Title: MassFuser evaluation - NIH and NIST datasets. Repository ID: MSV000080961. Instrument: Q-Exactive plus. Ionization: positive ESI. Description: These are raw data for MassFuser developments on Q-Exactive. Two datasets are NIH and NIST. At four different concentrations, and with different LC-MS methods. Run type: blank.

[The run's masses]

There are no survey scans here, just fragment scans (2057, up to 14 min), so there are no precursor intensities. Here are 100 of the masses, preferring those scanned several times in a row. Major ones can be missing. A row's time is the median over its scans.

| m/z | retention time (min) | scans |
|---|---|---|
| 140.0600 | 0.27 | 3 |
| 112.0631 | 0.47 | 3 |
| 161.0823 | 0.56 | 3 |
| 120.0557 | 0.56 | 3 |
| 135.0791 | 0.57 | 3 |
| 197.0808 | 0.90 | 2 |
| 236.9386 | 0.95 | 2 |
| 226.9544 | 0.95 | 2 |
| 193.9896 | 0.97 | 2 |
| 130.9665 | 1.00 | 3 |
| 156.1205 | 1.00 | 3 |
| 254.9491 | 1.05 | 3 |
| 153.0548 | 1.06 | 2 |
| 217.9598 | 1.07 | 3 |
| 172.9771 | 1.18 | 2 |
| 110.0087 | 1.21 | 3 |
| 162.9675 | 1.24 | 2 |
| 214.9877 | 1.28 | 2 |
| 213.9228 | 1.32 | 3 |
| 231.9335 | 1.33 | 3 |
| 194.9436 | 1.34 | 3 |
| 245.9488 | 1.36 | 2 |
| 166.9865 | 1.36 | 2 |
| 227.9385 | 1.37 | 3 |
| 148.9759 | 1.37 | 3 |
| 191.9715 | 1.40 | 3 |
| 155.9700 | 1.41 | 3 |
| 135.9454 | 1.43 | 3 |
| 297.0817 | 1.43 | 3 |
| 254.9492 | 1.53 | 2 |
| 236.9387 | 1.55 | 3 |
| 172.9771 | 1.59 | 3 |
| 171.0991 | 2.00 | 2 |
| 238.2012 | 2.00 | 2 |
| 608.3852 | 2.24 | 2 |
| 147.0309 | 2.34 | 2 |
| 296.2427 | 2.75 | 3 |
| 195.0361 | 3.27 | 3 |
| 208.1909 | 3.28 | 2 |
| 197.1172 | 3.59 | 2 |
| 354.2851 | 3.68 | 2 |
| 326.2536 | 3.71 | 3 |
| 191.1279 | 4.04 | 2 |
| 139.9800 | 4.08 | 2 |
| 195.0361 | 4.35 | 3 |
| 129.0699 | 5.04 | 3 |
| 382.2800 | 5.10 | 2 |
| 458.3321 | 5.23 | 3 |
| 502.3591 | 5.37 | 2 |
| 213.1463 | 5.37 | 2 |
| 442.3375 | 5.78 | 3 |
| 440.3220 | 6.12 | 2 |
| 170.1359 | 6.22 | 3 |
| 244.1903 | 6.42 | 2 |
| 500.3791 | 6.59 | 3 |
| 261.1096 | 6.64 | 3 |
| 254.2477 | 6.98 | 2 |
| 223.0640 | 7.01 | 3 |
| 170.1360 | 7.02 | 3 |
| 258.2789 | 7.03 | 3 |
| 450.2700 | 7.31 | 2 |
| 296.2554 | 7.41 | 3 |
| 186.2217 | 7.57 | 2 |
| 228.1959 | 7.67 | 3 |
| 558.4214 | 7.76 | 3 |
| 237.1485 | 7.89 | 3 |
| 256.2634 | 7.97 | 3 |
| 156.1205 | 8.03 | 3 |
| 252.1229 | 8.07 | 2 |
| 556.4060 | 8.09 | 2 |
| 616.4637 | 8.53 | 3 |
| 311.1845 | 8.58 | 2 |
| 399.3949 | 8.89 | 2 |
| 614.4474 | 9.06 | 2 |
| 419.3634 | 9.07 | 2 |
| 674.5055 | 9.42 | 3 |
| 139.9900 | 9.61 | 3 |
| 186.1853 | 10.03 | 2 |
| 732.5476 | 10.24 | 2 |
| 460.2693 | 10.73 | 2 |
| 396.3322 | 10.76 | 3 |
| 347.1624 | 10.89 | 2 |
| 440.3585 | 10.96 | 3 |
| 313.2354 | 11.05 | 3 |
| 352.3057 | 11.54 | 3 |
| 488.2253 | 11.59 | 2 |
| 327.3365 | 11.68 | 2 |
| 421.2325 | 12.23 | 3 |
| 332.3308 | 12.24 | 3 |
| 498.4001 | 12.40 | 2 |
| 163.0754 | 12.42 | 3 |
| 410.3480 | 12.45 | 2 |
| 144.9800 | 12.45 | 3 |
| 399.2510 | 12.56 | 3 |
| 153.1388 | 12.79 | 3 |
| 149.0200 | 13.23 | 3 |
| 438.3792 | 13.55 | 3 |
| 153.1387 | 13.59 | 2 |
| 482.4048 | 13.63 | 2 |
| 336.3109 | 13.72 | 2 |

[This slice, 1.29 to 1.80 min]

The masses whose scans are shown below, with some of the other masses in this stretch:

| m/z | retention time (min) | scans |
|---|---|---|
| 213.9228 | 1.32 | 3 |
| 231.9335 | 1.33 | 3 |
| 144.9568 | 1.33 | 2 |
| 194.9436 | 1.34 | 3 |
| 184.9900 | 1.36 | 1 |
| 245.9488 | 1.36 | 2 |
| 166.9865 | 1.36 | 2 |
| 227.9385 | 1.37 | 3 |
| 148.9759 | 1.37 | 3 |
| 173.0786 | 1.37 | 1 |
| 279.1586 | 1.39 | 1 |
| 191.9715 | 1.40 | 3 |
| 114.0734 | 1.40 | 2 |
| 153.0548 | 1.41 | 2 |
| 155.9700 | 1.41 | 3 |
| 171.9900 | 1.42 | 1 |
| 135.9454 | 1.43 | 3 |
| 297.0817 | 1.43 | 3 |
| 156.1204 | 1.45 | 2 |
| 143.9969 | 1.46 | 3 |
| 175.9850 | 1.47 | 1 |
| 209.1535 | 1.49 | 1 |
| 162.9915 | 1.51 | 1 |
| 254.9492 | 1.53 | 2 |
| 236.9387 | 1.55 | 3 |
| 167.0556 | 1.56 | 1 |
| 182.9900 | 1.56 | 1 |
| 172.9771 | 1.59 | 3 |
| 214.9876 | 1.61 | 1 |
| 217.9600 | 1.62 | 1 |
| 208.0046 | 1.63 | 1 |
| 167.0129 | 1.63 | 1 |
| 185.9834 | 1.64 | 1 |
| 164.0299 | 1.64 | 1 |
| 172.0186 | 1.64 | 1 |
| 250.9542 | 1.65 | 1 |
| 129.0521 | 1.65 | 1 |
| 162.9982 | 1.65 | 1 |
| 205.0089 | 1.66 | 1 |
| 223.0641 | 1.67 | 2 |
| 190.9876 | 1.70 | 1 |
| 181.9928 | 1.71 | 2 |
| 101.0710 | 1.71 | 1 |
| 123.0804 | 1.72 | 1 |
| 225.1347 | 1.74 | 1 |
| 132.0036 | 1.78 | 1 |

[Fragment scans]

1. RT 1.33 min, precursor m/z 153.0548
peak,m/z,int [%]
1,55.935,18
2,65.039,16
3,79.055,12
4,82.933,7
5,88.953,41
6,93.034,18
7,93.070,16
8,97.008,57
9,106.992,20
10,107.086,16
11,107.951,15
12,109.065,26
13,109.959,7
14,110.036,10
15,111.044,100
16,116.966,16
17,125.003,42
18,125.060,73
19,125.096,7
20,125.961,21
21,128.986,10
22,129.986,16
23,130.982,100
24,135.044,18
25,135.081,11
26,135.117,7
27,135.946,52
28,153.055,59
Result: Ion formula C8H9O3+; adduct and structure open.

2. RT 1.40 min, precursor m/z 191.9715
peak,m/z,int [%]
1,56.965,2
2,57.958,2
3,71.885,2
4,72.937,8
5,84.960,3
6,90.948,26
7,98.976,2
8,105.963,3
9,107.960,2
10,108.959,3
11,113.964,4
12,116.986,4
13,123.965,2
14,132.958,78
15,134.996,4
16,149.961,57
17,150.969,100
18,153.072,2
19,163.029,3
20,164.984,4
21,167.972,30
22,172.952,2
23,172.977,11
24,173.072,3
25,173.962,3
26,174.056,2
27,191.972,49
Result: Reads as inorganic or metal-containing ion.

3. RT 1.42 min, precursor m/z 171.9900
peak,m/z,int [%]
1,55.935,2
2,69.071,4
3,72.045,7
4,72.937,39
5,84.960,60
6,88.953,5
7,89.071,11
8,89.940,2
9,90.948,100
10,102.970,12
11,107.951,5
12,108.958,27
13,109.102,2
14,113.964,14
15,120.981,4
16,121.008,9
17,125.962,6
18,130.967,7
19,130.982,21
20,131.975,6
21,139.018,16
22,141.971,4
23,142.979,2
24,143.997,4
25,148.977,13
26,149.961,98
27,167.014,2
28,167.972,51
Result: Unknown.

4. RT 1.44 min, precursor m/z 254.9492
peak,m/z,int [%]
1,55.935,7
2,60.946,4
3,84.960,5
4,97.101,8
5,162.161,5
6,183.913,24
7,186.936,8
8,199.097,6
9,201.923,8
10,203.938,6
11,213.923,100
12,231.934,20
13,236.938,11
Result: Reads as inorganic or metal-containing ion.

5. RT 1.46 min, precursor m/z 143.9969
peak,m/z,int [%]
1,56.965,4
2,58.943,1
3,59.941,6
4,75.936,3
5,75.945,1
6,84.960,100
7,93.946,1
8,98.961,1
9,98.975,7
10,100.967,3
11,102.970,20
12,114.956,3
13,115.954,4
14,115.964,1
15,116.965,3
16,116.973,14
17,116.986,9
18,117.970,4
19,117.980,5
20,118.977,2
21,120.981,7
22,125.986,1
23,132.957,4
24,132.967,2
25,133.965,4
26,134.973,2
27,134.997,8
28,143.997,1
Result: Reads as inorganic or metal-containing ion.

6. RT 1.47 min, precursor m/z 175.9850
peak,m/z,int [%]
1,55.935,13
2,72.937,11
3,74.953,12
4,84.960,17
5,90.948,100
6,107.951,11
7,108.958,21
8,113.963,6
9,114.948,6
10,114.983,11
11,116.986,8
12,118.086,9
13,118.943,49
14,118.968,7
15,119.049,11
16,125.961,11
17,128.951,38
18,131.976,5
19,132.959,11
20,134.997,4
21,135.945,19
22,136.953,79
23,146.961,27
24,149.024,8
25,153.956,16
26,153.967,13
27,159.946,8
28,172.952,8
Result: Reads as inorganic or metal-containing ion.

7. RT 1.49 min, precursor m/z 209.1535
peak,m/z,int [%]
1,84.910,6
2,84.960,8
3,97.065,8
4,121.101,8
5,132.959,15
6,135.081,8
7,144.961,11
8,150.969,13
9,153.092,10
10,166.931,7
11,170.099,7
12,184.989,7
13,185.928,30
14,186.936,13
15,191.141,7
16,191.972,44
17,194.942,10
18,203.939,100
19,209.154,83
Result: Likely formula C13H20O2 ([M+H]+, ion C13H21O2+). Much of the strong signal is not assigned to this ion.

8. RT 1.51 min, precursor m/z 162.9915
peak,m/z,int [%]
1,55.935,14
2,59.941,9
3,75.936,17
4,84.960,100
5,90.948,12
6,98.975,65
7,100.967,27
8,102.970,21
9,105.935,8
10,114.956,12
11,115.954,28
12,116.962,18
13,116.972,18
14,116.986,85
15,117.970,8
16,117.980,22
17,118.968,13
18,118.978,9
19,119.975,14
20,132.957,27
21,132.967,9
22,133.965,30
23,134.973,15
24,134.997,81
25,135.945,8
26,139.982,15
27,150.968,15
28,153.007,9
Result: Reads as inorganic or metal-containing ion.

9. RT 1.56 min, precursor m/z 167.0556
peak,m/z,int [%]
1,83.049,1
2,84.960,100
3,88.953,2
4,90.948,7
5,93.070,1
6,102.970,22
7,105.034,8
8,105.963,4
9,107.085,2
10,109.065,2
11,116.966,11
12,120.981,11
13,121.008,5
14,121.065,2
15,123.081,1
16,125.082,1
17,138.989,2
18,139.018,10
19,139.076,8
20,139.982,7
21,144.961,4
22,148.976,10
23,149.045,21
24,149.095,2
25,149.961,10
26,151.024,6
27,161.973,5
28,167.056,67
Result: Ion formula probably C6H7N4O2+. The call may need more than this one scan. Much of the strong signal is not assigned to this ion.

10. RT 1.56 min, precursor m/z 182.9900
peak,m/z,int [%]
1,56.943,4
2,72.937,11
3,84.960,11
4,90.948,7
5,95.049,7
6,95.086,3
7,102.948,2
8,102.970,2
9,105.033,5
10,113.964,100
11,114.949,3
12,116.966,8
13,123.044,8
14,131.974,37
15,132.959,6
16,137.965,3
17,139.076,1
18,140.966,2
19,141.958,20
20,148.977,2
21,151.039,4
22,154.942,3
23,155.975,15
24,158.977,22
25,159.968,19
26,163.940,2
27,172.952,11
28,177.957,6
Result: Reads as inorganic or metal-containing ion.

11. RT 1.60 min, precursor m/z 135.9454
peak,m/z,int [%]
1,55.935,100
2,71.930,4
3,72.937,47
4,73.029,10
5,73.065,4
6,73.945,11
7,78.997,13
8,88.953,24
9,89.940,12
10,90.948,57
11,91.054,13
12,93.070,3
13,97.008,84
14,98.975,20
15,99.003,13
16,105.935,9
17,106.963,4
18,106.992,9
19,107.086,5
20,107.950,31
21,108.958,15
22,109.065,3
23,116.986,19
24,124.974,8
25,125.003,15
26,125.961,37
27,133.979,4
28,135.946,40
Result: Mass differences fit CO to 107.950, CH2O2 to 89.940.

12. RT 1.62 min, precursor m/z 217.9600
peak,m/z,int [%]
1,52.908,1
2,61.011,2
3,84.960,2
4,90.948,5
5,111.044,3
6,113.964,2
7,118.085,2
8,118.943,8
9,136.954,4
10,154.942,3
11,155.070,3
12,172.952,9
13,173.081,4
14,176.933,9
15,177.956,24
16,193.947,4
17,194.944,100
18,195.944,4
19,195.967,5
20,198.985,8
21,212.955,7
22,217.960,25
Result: Reads as inorganic or metal-containing ion.

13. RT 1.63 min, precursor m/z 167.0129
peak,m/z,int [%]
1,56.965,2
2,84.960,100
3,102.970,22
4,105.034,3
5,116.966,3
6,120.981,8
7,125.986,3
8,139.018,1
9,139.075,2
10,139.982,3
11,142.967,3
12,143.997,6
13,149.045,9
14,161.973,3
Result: Reads as inorganic or metal-containing ion.

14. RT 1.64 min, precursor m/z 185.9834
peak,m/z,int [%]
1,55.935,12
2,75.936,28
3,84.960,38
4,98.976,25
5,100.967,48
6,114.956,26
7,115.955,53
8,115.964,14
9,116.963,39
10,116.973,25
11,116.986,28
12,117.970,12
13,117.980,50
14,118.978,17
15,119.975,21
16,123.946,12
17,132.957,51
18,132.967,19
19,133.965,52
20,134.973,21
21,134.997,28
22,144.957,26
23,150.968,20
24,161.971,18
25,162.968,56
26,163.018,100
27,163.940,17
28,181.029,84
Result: Reads as inorganic or metal-containing ion.

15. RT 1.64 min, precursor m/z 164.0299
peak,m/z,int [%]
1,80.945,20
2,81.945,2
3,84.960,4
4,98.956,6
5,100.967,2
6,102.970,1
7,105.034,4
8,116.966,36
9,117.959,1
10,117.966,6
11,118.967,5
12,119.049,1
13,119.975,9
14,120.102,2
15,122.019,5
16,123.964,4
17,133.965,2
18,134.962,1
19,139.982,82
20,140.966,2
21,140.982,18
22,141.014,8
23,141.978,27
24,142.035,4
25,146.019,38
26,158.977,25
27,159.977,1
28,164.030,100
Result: Reads as inorganic or metal-containing ion.

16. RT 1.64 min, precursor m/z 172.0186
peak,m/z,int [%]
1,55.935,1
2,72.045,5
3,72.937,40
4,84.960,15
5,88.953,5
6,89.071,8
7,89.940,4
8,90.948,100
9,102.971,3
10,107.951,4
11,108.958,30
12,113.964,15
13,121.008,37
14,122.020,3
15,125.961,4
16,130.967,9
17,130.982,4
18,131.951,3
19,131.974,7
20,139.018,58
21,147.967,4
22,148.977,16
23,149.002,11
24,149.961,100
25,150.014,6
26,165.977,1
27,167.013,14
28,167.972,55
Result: Reads as inorganic or metal-containing ion.

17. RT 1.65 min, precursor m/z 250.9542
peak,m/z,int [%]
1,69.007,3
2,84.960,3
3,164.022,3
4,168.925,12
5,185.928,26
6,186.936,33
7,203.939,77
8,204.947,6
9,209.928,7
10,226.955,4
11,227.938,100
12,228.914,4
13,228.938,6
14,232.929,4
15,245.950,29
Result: Reads as inorganic or metal-containing ion.

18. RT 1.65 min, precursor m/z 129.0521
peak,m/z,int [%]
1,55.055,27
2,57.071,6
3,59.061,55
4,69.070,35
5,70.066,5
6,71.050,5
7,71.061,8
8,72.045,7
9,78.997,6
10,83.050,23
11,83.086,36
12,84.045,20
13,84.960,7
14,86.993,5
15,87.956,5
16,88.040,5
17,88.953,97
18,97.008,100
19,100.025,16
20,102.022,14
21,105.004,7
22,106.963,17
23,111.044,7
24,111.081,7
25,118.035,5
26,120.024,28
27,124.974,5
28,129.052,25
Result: Ion formula probably C4H10NaO3+. The call may need more than this one scan. Much of the strong signal is not assigned to this ion.

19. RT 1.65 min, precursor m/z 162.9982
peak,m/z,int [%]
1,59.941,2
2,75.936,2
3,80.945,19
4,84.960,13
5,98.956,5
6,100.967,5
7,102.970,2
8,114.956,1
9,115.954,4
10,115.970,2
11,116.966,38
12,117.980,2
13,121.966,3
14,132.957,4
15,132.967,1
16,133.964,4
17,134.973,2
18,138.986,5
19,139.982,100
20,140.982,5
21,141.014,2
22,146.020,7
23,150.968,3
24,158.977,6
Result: Reads as inorganic or metal-containing ion.

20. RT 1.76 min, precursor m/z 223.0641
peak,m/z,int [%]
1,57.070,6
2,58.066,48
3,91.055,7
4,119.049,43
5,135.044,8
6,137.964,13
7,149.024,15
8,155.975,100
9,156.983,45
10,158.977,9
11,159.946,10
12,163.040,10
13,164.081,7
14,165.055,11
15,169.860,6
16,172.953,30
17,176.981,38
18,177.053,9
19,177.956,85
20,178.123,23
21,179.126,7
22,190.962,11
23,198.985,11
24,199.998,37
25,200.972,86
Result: Unknown.

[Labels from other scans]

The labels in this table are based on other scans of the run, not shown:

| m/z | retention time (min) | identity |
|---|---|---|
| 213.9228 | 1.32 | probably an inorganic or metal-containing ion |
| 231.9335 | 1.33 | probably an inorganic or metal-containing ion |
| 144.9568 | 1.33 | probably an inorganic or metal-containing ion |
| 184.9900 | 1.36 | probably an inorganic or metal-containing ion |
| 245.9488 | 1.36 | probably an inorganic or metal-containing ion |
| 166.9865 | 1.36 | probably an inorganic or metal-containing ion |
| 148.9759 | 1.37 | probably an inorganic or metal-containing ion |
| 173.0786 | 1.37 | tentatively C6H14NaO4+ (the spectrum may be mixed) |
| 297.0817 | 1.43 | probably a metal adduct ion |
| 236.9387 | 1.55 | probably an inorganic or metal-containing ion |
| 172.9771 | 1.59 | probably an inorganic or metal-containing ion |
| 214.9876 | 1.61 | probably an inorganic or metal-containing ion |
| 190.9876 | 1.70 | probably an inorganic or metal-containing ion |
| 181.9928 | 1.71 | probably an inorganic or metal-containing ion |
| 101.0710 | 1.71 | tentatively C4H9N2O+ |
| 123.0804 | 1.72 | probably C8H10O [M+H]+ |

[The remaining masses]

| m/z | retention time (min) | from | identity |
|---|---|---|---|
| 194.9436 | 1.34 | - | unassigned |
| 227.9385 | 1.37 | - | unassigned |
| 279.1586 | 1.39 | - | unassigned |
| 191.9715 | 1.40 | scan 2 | probably an inorganic or metal-containing ion |
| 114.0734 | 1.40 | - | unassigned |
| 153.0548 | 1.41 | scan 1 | probably C8H9O3+ |
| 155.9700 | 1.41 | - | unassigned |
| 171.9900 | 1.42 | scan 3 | unassigned |
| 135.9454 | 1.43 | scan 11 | unassigned |
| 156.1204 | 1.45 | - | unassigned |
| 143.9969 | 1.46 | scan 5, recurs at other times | probably an inorganic or metal-containing ion (perhaps background, or a peak's tail) |
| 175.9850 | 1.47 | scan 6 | probably an inorganic or metal-containing ion |
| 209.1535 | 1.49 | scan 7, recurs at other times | probably C13H20O2 [M+H]+ (the spectrum may be mixed) (perhaps background, or a peak's tail) |
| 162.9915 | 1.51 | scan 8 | probably an inorganic or metal-containing ion |
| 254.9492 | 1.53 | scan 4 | probably an inorganic or metal-containing ion |
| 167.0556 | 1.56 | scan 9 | tentatively C6H7N4O2+ (the spectrum may be mixed) |
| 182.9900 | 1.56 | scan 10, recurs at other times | probably an inorganic or metal-containing ion (perhaps background, or a peak's tail) |
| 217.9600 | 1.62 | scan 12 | probably an inorganic or metal-containing ion |
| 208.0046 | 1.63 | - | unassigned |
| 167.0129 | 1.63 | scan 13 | probably an inorganic or metal-containing ion |
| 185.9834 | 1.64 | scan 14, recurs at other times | probably an inorganic or metal-containing ion (perhaps background, or a peak's tail) |
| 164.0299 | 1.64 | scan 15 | probably an inorganic or metal-containing ion |
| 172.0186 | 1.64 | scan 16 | probably an inorganic or metal-containing ion |
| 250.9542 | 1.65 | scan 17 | probably an inorganic or metal-containing ion |
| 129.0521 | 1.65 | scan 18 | tentatively C4H10NaO3+ (the spectrum may be mixed) |
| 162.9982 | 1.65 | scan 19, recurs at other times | probably an inorganic or metal-containing ion (perhaps background, or a peak's tail) |
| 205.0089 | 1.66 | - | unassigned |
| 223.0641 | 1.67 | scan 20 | unassigned |
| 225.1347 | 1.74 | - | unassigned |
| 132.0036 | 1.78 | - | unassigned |